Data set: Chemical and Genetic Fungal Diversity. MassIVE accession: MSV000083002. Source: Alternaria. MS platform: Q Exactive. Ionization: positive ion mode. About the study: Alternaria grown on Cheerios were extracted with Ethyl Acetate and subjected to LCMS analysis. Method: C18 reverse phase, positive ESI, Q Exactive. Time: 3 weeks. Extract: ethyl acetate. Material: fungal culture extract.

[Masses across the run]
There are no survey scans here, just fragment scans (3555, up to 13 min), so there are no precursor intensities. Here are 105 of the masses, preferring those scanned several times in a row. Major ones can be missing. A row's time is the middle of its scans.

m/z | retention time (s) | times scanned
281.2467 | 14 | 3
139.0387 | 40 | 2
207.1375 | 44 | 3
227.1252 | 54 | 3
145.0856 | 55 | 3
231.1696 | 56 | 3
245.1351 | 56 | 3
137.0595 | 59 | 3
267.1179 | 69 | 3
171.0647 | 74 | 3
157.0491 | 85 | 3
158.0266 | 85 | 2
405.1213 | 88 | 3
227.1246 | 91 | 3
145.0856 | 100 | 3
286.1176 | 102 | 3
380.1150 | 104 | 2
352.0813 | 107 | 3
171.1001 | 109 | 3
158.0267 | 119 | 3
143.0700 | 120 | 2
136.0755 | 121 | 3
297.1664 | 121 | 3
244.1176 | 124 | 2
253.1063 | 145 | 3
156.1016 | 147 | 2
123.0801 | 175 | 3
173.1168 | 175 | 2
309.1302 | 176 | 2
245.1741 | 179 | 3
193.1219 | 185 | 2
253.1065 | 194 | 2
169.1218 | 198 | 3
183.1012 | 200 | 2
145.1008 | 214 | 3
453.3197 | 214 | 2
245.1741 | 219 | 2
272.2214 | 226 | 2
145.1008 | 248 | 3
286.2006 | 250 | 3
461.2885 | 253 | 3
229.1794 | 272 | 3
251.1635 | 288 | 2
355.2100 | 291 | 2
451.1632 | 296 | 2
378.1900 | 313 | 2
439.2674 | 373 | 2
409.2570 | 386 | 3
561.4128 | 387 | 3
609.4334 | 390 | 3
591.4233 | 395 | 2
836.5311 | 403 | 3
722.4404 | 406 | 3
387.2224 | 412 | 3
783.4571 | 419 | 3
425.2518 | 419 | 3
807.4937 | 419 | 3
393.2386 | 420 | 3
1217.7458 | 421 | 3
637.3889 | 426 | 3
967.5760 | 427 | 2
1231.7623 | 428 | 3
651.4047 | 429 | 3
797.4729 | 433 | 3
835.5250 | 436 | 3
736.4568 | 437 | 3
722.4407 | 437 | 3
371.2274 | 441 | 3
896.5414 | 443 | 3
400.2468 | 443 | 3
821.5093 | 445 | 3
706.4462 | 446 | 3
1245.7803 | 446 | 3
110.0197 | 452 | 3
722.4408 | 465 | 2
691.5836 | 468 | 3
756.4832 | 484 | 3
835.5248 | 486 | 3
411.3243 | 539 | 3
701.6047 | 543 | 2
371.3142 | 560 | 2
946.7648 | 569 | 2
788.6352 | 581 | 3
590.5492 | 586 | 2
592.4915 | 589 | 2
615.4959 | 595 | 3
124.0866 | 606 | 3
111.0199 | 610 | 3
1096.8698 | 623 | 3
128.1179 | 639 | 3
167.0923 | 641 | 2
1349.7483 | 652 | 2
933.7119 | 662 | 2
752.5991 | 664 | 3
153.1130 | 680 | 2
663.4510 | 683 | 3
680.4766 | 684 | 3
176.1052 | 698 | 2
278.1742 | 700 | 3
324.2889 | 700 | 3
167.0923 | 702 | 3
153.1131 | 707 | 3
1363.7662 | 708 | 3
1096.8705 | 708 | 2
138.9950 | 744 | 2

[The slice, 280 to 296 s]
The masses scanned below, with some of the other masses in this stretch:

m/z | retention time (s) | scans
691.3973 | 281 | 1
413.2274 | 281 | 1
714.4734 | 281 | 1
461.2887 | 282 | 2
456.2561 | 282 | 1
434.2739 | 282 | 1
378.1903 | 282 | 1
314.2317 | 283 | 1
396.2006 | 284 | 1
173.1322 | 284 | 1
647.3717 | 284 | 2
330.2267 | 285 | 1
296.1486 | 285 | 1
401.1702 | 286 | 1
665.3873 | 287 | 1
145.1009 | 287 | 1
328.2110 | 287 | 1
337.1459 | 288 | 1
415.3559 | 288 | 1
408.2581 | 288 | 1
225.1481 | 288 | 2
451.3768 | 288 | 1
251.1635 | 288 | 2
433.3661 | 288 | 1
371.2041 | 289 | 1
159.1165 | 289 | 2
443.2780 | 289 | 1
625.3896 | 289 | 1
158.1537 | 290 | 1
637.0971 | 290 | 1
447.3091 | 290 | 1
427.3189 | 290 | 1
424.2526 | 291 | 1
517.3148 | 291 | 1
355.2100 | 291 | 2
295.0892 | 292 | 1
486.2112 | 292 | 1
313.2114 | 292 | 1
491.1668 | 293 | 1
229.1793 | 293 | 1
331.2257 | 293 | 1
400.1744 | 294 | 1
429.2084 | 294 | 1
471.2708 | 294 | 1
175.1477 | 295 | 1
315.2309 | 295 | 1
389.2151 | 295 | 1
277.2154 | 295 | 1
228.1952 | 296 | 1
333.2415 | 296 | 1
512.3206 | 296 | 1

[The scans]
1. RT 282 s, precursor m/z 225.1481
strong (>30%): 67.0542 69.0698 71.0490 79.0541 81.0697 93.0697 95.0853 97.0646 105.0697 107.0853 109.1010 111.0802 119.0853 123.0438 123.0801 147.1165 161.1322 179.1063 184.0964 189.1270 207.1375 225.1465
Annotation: Composition C13H21O3+; not identified further. (p = 1.00).
Peak formulas, by exact mass: m/z 67.0542 C5H7+ (C8H14O3 lost); m/z 69.0698 C5H9+ (C8H12O3 lost); m/z 71.0490 C4H7O+ (C9H14O2 lost); m/z 79.0541 C6H7+ (C7H14O3 lost); m/z 81.0697 C6H9+ (C7H12O3 lost); m/z 93.0697 C7H9+ (C6H12O3 lost); m/z 95.0853 C7H11+ (C6H10O3 lost); m/z 97.0646 C6H9O+ (C7H12O2 lost); m/z 105.0697 C8H9+ (C5H12O3 lost); m/z 107.0853 C8H11+ (C5H10O3 lost); m/z 109.1010 C8H13+ (C5H8O3 lost); m/z 111.0802 C7H11O+ (C6H10O2 lost); m/z 119.0853 C9H11+ (C4H10O3 lost); m/z 123.0438 C7H7O2+ (C6H14O lost); m/z 123.0801 C8H11O+ (C5H10O2 lost); m/z 147.1165 C11H15+ (C2H6O3 lost); m/z 161.1322 C12H17+ (CH2O2 + H2O lost); m/z 179.1063 C11H15O2+ (C2H6O lost); m/z 189.1270 C13H17O+ (2 H2O lost); m/z 207.1375 C13H19O2+ (H2O lost); m/z 225.1465 precursor

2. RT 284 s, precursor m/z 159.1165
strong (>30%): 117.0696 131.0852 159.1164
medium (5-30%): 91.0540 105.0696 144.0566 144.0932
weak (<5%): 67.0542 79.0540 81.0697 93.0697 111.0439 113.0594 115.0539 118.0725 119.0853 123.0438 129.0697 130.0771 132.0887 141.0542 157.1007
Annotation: Composition C12H15+; not identified further. (p = 1.00).
Peak formulas, by exact mass: m/z 67.0542 C5H7+ (C7H8 lost); m/z 79.0540 C6H7+ (C6H8 lost); m/z 81.0697 C6H9+ (C6H6 lost); m/z 91.0540 C7H7+ (C5H8 lost); m/z 93.0697 C7H9+ (C5H6 lost); m/z 105.0696 C8H9+ (C4H6 lost); m/z 117.0696 C9H9+ (C3H6 lost); m/z 119.0853 C9H11+ (C3H4 lost); m/z 129.0697 C10H9+ (C2H6 lost); m/z 131.0852 C10H11+ (C2H4 lost); m/z 144.0932 C11H12+•; m/z 159.1164 precursor

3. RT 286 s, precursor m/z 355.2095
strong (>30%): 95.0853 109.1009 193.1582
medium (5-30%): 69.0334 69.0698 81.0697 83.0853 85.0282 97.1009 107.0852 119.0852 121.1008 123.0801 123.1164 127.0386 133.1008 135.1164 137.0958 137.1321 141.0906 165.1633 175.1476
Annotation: Composition C19H31O6+; not identified further. (p = 0.99).
Peak formulas, by exact mass: m/z 69.0334 C4H5O+; m/z 69.0698 C5H9+; m/z 81.0697 C6H9+; m/z 83.0853 C6H11+; m/z 85.0282 C4H5O2+; m/z 95.0853 C7H11+; m/z 97.1009 C7H13+; m/z 107.0852 C8H11+; m/z 109.1009 C8H13+; m/z 119.0852 C9H11+; m/z 123.0801 C8H11O+; m/z 123.1164 C9H15+; m/z 127.0386 C6H7O3+; m/z 133.1008 C10H13+; m/z 135.1164 C10H15+; m/z 137.0958 C9H13O+; m/z 137.1321 C10H17+; m/z 141.0906 C8H13O2+; m/z 165.1633 C12H21+ (C7H10O6 lost); m/z 175.1476 C13H19+ (C6H12O6 lost); m/z 193.1582 C13H21O+ (C6H10O5 lost)

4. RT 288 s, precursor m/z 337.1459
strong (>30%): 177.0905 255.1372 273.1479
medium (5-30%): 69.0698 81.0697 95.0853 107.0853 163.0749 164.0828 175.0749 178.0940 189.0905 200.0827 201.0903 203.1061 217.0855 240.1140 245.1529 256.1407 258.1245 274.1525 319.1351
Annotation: Formula candidates: C18H25O4S+, score 0.86. Assuming C18H25O4S+: assigned product ions: 319.1351 C18H23O3S+, 273.1479 C17H21O3+, 255.1372 C17H19O2+, 245.1529 C16H21O2+, 217.0855 C13H13O3+, 203.1061 C13H15O2+, 201.0903 C13H13O2+, 189.0905 C12H13O2+, 177.0905 C11H13O2+, 175.0749 C11H11O2+, 163.0749 C10H11O2+, 107.0853 C8H11+, 95.0853 C7H11+, 81.0697 C6H9+, 69.0698 C5H9+. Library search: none.

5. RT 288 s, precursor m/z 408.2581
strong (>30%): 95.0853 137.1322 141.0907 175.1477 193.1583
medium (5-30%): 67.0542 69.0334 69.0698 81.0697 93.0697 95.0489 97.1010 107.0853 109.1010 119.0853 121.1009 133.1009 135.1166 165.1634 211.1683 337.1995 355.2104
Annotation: Likely formula C19H34O8 ([M+NH4]+, ion C19H38NO8+). (p = 0.99).
Peak formulas, by exact mass: m/z 67.0542 C5H7+; m/z 69.0334 C4H5O+; m/z 69.0698 C5H9+; m/z 81.0697 C6H9+; m/z 93.0697 C7H9+; m/z 95.0489 C6H7O+; m/z 95.0853 C7H11+; m/z 97.1010 C7H13+; m/z 107.0853 C8H11+; m/z 109.1010 C8H13+; m/z 119.0853 C9H11+; m/z 133.1009 C10H13+; m/z 135.1166 C10H15+; m/z 137.1322 C10H17+; m/z 141.0907 C8H13O2+; m/z 165.1634 C12H21+; m/z 175.1477 C13H19+; m/z 193.1583 C13H21O+; m/z 211.1683 C13H23O2+ (C6H15NO6 lost); m/z 337.1995 C19H29O5+; m/z 355.2104 C19H31O6+ (2 H2O + NH3 lost)

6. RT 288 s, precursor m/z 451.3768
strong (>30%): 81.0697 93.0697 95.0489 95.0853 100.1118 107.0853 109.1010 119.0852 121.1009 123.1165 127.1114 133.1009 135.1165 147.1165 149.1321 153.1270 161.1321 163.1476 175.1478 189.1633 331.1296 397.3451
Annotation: Losses from the precursor: 3 H2O to 397.3451. Small ions: 163.1476 C12H19+, 161.1321 C12H17+, 153.1270 C10H17O+, 149.1321 C11H17+, 147.1165 C11H15+, 135.1165 C10H15+, 133.1009 C10H13+, 127.1114 C8H15O+, 123.1165 C9H15+, 119.0852 C9H11+, 109.1010 C8H13+, 107.0853 C8H11+, 100.1118 C6H14N+, 95.0853 C7H11+, 95.0489 C6H7O+, 93.0697 C7H9+, 81.0697 C6H9+. No formula scored well. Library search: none.

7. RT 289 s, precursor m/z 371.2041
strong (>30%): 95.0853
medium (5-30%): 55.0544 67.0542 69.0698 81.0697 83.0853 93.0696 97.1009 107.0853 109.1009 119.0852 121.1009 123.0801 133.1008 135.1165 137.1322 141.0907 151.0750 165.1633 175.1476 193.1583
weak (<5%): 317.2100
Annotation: Best ion formula, uncertain: C19H31O7+. Another ion of the same compound would help confirm this. (p = 0.68).
Peak formulas, by exact mass: m/z 55.0544 C4H7+; m/z 67.0542 C5H7+; m/z 69.0698 C5H9+; m/z 81.0697 C6H9+; m/z 83.0853 C6H11+; m/z 93.0696 C7H9+; m/z 95.0853 C7H11+; m/z 97.1009 C7H13+; m/z 107.0853 C8H11+; m/z 109.1009 C8H13+; m/z 119.0852 C9H11+; m/z 123.0801 C8H11O+; m/z 133.1008 C10H13+; m/z 135.1165 C10H15+; m/z 137.1322 C10H17+; m/z 141.0907 C8H13O2+; m/z 151.0750 C9H11O2+; m/z 165.1633 C12H21+; m/z 175.1476 C13H19+ (C6H12O7 lost); m/z 193.1583 C13H21O+ (C6H10O6 lost)

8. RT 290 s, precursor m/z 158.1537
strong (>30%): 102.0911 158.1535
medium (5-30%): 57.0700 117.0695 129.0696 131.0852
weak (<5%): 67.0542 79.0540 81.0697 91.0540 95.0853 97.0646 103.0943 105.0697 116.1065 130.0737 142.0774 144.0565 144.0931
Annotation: Composition C9H20NO+; not identified further. This scan alone may not settle the call.

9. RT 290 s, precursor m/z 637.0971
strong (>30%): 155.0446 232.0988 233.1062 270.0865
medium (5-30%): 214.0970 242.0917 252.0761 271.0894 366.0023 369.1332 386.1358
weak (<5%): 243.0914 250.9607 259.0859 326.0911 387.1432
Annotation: Best ion formula, uncertain: C31H25O13S+. This scan alone may not settle the call. Much of the strong signal is not assigned to this ion.

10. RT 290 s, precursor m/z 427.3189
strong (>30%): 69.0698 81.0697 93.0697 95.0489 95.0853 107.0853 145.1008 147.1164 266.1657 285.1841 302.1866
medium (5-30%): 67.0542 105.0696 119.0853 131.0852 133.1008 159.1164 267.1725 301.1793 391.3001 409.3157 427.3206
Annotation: Likely formula C28H42O3 ([M+H]+, ion C28H43O3+). (p = 0.77). Likely class: Steroids and steroid derivatives.
Peak formulas, by exact mass: m/z 67.0542 C5H7+; m/z 69.0698 C5H9+; m/z 81.0697 C6H9+; m/z 93.0697 C7H9+; m/z 95.0489 C6H7O+; m/z 95.0853 C7H11+; m/z 105.0696 C8H9+; m/z 107.0853 C8H11+; m/z 119.0853 C9H11+; m/z 131.0852 C10H11+; m/z 133.1008 C10H13+; m/z 145.1008 C11H13+; m/z 147.1164 C11H15+; m/z 159.1164 C12H15+; m/z 266.1657 C19H22O+•; m/z 267.1725 C19H23O+ (C9H20O2 lost); m/z 285.1841 C19H25O2+ (C9H18O lost); m/z 301.1793 C19H25O3+ (C9H18 lost); m/z 302.1866 C19H26O3+•; m/z 391.3001 C28H39O+ (2 H2O lost); m/z 427.3206 precursor

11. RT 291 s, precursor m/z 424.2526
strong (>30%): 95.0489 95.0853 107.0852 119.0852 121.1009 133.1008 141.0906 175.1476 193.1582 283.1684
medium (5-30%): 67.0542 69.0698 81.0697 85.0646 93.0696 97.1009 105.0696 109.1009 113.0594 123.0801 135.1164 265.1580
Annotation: Formula candidates: C19H38NO9+, score 0.70. If right, neutral C19H34O9, [M+NH4]+. Assuming C19H38NO9+: fragment formulas: 193.1582 C13H21O+, 175.1476 C13H19+, 141.0906 C8H13O2+, 135.1164 C10H15+, 133.1008 C10H13+, 123.0801 C8H11O+, 119.0852 C9H11+, 113.0594 C6H9O2+, 109.1009 C8H13+, 107.0852 C8H11+, 105.0696 C8H9+, 97.1009 C7H13+, 95.0853 C7H11+, 95.0489 C6H7O+, 93.0696 C7H9+, 85.0646 C5H9O+, 81.0697 C6H9+, 69.0698 C5H9+, 67.0542 C5H7+. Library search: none. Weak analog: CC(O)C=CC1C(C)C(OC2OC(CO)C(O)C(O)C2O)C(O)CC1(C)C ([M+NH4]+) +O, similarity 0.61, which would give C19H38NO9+.

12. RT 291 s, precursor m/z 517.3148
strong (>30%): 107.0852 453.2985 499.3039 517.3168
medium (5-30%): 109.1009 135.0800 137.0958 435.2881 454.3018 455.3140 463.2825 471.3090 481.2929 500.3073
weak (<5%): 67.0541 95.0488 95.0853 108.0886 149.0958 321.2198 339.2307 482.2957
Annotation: Likely formula C30H44O7 ([M+H]+, ion C30H45O7+). (p = 0.80).
Peak formulas, by exact mass: m/z 107.0852 C8H11+; m/z 109.1009 C8H13+; m/z 135.0800 C9H11O+; m/z 137.0958 C9H13O+; m/z 321.2198 C23H29O+ (C7H16O6 lost); m/z 435.2881 C29H39O3+; m/z 453.2985 C29H41O4+ (CH2O2 + H2O lost); m/z 455.3140 C29H43O4+ (CH2O3 lost); m/z 463.2825 C30H39O4+ (3 H2O lost); m/z 471.3090 C29H43O5+ (CH2O2 lost); m/z 481.2929 C30H41O5+ (2 H2O lost); m/z 499.3039 C30H43O6+ (H2O lost); m/z 517.3168 precursor

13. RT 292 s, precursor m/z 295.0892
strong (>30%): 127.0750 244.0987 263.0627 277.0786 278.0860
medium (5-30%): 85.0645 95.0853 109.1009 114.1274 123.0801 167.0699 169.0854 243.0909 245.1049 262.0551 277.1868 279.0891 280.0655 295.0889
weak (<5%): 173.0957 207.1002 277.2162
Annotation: Likely formula C17H14N2OS ([M+H]+, ion C17H15N2OS+). (p = 0.96).
Peak formulas, by exact mass: m/z 85.0645 C5H9O+; m/z 243.0909 C17H11N2+; m/z 244.0987 C17H12N2+•; m/z 262.0551 C16H10N2S+•; m/z 263.0627 C16H11N2S+ (CH4O lost); m/z 277.0786 C17H13N2S+ (H2O lost); m/z 278.0860 C17H14N2S+•; m/z 295.0889 precursor

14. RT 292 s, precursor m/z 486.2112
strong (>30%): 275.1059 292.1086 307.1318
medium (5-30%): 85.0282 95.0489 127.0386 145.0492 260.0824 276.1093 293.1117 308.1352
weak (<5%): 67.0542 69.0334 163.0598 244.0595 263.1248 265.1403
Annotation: Likely formula C26H28O8 ([M+NH4]+, ion C26H32NO8+). (p = 0.99). Likely class: Benzene and substituted derivatives.
Peak formulas, by exact mass: m/z 85.0282 C4H5O2+; m/z 95.0489 C6H7O+; m/z 127.0386 C6H7O3+; m/z 145.0492 C6H9O4+; m/z 163.0598 C6H11O5+; m/z 260.0824 C18H12O2+•; m/z 275.1059 C19H15O2+; m/z 292.1086 C19H16O3+•; m/z 307.1318 C20H19O3+ (C6H13NO5 lost)
Candidates for C26H28O8 [M+NH4]+, with the chance of each: 14% Cucurbitarin C, COc1cc(-c2ccccc2)c(OC2OC(CO)C(O)C(O)C2O)c(OC)c1-c1ccccc1; 86% other

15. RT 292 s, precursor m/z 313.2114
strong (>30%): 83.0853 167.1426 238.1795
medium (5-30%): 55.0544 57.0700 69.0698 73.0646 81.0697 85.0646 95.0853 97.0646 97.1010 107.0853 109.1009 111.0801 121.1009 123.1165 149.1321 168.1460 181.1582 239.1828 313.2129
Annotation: Composition C16H29N2O4+; not identified further. (p = 0.97). Likely class: Carboxylic acids and derivatives.
Peak formulas, by exact mass: m/z 55.0544 C4H7+; m/z 57.0700 C4H9+; m/z 69.0698 C5H9+; m/z 73.0646 C4H9O+; m/z 81.0697 C6H9+; m/z 83.0853 C6H11+; m/z 85.0646 C5H9O+; m/z 95.0853 C7H11+; m/z 97.0646 C6H9O+; m/z 97.1010 C7H13+; m/z 107.0853 C8H11+; m/z 109.1009 C8H13+; m/z 111.0801 C7H11O+; m/z 123.1165 C9H15+ (C7H14N2O4 lost); m/z 149.1321 C11H17+ (C5H12N2O4 lost); m/z 167.1426 C11H19O+ (C5H10N2O3 lost); m/z 181.1582 C12H21O+ (C4H8N2O3 lost); m/z 238.1795 C14H24NO2+ (C2H5NO2 lost); m/z 313.2129 precursor

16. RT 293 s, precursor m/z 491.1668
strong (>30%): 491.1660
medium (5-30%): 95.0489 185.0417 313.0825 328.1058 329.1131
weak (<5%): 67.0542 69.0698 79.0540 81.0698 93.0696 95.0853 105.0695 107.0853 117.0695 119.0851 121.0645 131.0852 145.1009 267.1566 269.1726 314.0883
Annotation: Appears at about the same time as scan 14, and together they fit one molecule, C26H28O8, as [M+NH4]+ there and [M+Na]+ here. The ion is then C26H28NaO8+.
Peak formulas, by exact mass: m/z 67.0542 C5H7+; m/z 69.0698 C5H9+; m/z 79.0540 C6H7+; m/z 81.0698 C6H9+; m/z 93.0696 C7H9+; m/z 95.0489 C6H7O+; m/z 95.0853 C7H11+; m/z 105.0695 C8H9+; m/z 107.0853 C8H11+; m/z 117.0695 C9H9+; m/z 119.0851 C9H11+; m/z 121.0645 C8H9O+; m/z 131.0852 C10H11+; m/z 145.1009 C11H13+; m/z 185.0417 C6H10NaO5+; m/z 313.0825 C19H14NaO3+ (C7H14O5 lost); m/z 328.1058 C20H17NaO3+•; m/z 329.1131 C20H18NaO3+ (C6H10O5 lost); m/z 491.1660 precursor
Candidates for C26H28O8 [M+Na]+, with the chance of each: 10% Cucurbitarin C, COc1cc(-c2ccccc2)c(OC2OC(CO)C(O)C(O)C2O)c(OC)c1-c1ccccc1; 90% other

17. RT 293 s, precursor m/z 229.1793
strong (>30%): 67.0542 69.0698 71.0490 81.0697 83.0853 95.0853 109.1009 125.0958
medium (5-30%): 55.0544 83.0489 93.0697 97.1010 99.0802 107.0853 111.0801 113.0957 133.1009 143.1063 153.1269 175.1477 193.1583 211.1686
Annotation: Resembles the [M+H]+ spectrum of FA 18:2;O (m/z 297.2424); the precursor differs by -C5H8. So [M+H]+ of C13H24O3. Treat the relationship as a lead only.
Peak formulas, by exact mass: m/z 55.0544 C4H7+ (C9H18O3 lost); m/z 67.0542 C5H7+ (C8H18O3 lost); m/z 69.0698 C5H9+ (C8H16O3 lost); m/z 71.0490 C4H7O+ (C9H18O2 lost); m/z 81.0697 C6H9+ (C7H16O3 lost); m/z 83.0489 C5H7O+ (C8H18O2 lost); m/z 83.0853 C6H11+ (C7H14O3 lost); m/z 93.0697 C7H9+; m/z 95.0853 C7H11+ (C6H14O3 lost); m/z 97.1010 C7H13+ (C6H12O3 lost); m/z 99.0802 C6H11O+ (C7H14O2 lost); m/z 107.0853 C8H11+; m/z 109.1009 C8H13+ (C5H12O3 lost); m/z 111.0801 C7H11O+ (C6H14O2 lost); m/z 125.0958 C8H13O+ (C5H12O2 lost); m/z 133.1009 C10H13+; m/z 153.1269 C10H17O+ (C3H8O2 lost); m/z 175.1477 C13H19+ (3 H2O lost); m/z 193.1583 C13H21O+ (2 H2O lost); m/z 211.1686 C13H23O2+ (H2O lost)

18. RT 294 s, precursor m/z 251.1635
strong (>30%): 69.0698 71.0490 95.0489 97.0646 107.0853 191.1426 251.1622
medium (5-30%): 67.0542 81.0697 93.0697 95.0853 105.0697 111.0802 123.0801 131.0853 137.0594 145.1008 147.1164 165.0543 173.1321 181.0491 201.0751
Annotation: Likely formula C15H22O3 ([M+H]+, ion C15H23O3+). (p = 0.96).
Peak formulas, by exact mass: m/z 67.0542 C5H7+ (C10H16O3 lost); m/z 69.0698 C5H9+ (C10H14O3 lost); m/z 71.0490 C4H7O+ (C11H16O2 lost); m/z 81.0697 C6H9+ (C9H14O3 lost); m/z 93.0697 C7H9+ (C8H14O3 lost); m/z 95.0489 C6H7O+ (C9H16O2 lost); m/z 95.0853 C7H11+ (C8H12O3 lost); m/z 97.0646 C6H9O+ (C9H14O2 lost); m/z 105.0697 C8H9+ (C7H14O3 lost); m/z 107.0853 C8H11+ (C7H12O3 lost); m/z 111.0802 C7H11O+ (C8H12O2 lost); m/z 123.0801 C8H11O+ (C7H12O2 lost); m/z 131.0853 C10H11+ (C5H12O3 lost); m/z 137.0594 C8H9O2+ (C7H14O lost); m/z 145.1008 C11H13+ (C4H10O3 lost); m/z 147.1164 C11H15+ (C4H8O3 lost); m/z 165.0543 C9H9O3+ (C6H14 lost); m/z 173.1321 C13H17+ (C2H6O3 lost); m/z 191.1426 C13H19O+ (C2H4O2 lost); m/z 251.1622 precursor

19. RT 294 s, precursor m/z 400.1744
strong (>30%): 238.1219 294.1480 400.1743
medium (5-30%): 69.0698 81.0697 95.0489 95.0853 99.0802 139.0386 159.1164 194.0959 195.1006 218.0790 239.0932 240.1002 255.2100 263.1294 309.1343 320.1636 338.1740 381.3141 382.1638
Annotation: Composition C22H26NO6+; not identified further. (p = 0.91).
Peak formulas, by exact mass: m/z 69.0698 C5H9+; m/z 81.0697 C6H9+; m/z 95.0489 C6H7O+; m/z 95.0853 C7H11+; m/z 99.0802 C6H11O+; m/z 139.0386 C7H7O3+; m/z 159.1164 C12H15+; m/z 194.0959 C14H12N+; m/z 238.1219 C16H16NO+ (C6H10O5 lost); m/z 239.0932 C15H13NO2+•; m/z 263.1294 C18H17NO+•; m/z 294.1480 C19H20NO2+ (C3H6O4 lost); m/z 309.1343 C19H19NO3+•; m/z 320.1636 C21H22NO2+ (CH4O4 lost); m/z 338.1740 C21H24NO3+ (CH2O3 lost); m/z 382.1638 C22H24NO5+ (H2O lost); m/z 400.1743 precursor

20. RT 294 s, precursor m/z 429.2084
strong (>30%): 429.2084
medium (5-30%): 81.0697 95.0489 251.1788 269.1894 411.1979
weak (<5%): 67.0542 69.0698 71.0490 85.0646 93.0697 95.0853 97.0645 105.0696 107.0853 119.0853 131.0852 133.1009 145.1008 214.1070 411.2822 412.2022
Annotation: Losses from the precursor: H2O to 411.1979. Formula candidates: C25H33O4S+, score 0.66; C20H30N4NaO5+, score 0.11. Assuming C25H33O4S+: fragment formulas: 411.1979 C25H31O3S+, 269.1894 C19H25O+, 251.1788 C19H23+, 145.1008 C11H13+, 133.1009 C10H13+, 131.0852 C10H11+, 119.0853 C9H11+, 107.0853 C8H11+, 105.0696 C8H9+, 97.0645 C6H9O+, 95.0853 C7H11+, 95.0489 C6H7O+, 93.0697 C7H9+, 85.0646 C5H9O+, 81.0697 C6H9+, 71.0490 C4H7O+, 69.0698 C5H9+, 67.0542 C5H7+. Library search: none.

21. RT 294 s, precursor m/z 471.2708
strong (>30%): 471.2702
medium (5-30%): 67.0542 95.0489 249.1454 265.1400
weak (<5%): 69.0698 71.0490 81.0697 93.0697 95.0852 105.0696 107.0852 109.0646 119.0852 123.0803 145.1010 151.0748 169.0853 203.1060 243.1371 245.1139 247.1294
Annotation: Likely formula C26H40O6 ([M+Na]+, ion C26H40NaO6+). (p = 0.98).
Peak formulas, by exact mass: m/z 67.0542 C5H7+; m/z 69.0698 C5H9+; m/z 71.0490 C4H7O+; m/z 81.0697 C6H9+; m/z 93.0697 C7H9+; m/z 95.0489 C6H7O+; m/z 95.0852 C7H11+; m/z 105.0696 C8H9+; m/z 107.0852 C8H11+; m/z 109.0646 C7H9O+; m/z 119.0852 C9H11+; m/z 123.0803 C8H11O+; m/z 145.1010 C11H13+; m/z 151.0748 C9H11O2+; m/z 169.0853 C9H13O3+; m/z 203.1060 C13H15O2+; m/z 243.1371 C16H19O2+; m/z 245.1139 C13H18NaO3+; m/z 247.1294 C13H20NaO3+; m/z 249.1454 C13H22NaO3+; m/z 265.1400 C13H22NaO4+; m/z 471.2702 precursor

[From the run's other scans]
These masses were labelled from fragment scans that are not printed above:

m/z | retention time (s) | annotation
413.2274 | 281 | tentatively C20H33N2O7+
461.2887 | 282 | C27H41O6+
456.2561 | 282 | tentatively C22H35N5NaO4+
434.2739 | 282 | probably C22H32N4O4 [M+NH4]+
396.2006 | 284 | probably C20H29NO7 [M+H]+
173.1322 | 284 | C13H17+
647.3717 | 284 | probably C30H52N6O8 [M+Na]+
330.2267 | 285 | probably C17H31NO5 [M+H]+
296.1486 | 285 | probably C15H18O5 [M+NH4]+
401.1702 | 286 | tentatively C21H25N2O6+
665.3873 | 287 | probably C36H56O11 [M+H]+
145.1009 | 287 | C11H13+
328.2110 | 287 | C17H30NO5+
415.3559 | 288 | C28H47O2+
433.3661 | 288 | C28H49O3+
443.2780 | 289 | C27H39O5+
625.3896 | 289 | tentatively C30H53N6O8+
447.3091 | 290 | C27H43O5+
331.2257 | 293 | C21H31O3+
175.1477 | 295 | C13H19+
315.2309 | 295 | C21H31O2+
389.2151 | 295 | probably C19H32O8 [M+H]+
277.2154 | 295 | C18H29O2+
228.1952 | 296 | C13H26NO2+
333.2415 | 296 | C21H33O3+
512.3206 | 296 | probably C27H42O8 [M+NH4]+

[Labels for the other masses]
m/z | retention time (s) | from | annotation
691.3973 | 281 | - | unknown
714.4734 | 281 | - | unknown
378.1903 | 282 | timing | probably [M+H-H2O]+ of the molecule that gives 396.2006 (C20H29NO7)
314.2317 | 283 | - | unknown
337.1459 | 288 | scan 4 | unknown
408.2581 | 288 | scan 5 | probably C19H34O8 [M+NH4]+
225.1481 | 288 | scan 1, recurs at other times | C13H21O3+ (perhaps background, or a peak's tail)
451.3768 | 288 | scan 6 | unknown
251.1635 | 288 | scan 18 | probably C15H22O3 [M+H]+
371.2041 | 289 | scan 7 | tentatively C19H31O7+
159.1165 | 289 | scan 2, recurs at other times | C12H15+ (perhaps background, or a peak's tail)
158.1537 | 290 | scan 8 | probably C9H20NO+
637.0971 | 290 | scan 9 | tentatively C31H25O13S+ (the spectrum may be mixed)
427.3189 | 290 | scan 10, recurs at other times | probably C28H42O3 [M+H]+ (perhaps background, or a peak's tail)
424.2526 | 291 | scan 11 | unknown
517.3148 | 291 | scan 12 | probably C30H44O7 [M+H]+
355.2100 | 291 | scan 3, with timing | probably [M+H-2H2O]+ of the molecule that gives 408.2581 (C19H34O8)
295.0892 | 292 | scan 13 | probably C17H14N2OS [M+H]+
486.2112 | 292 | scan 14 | probably C26H28O8 [M+NH4]+
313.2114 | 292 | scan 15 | C16H29N2O4+
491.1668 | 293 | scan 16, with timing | probably [M+Na]+ of the molecule that gives 486.2112 (C26H28O8)
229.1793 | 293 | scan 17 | probably C13H24O3 [M+H]+
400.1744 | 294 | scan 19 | C22H26NO6+
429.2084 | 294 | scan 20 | unknown
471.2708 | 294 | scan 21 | probably C26H40O6 [M+Na]+

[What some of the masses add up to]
- At 284 s, 2 masses probably come from one molecule, C20H29NO7: 396.2006 [M+H]+ and 378.1903 [M+H-H2O]+.
- At 288 s, 2 masses probably come from one molecule, C19H34O8: 408.2581 [M+NH4]+ and 355.2100 [M+H-2H2O]+.
- At 292 s, 2 masses probably come from one molecule, C26H28O8: 486.2112 [M+NH4]+ and 491.1668 [M+Na]+.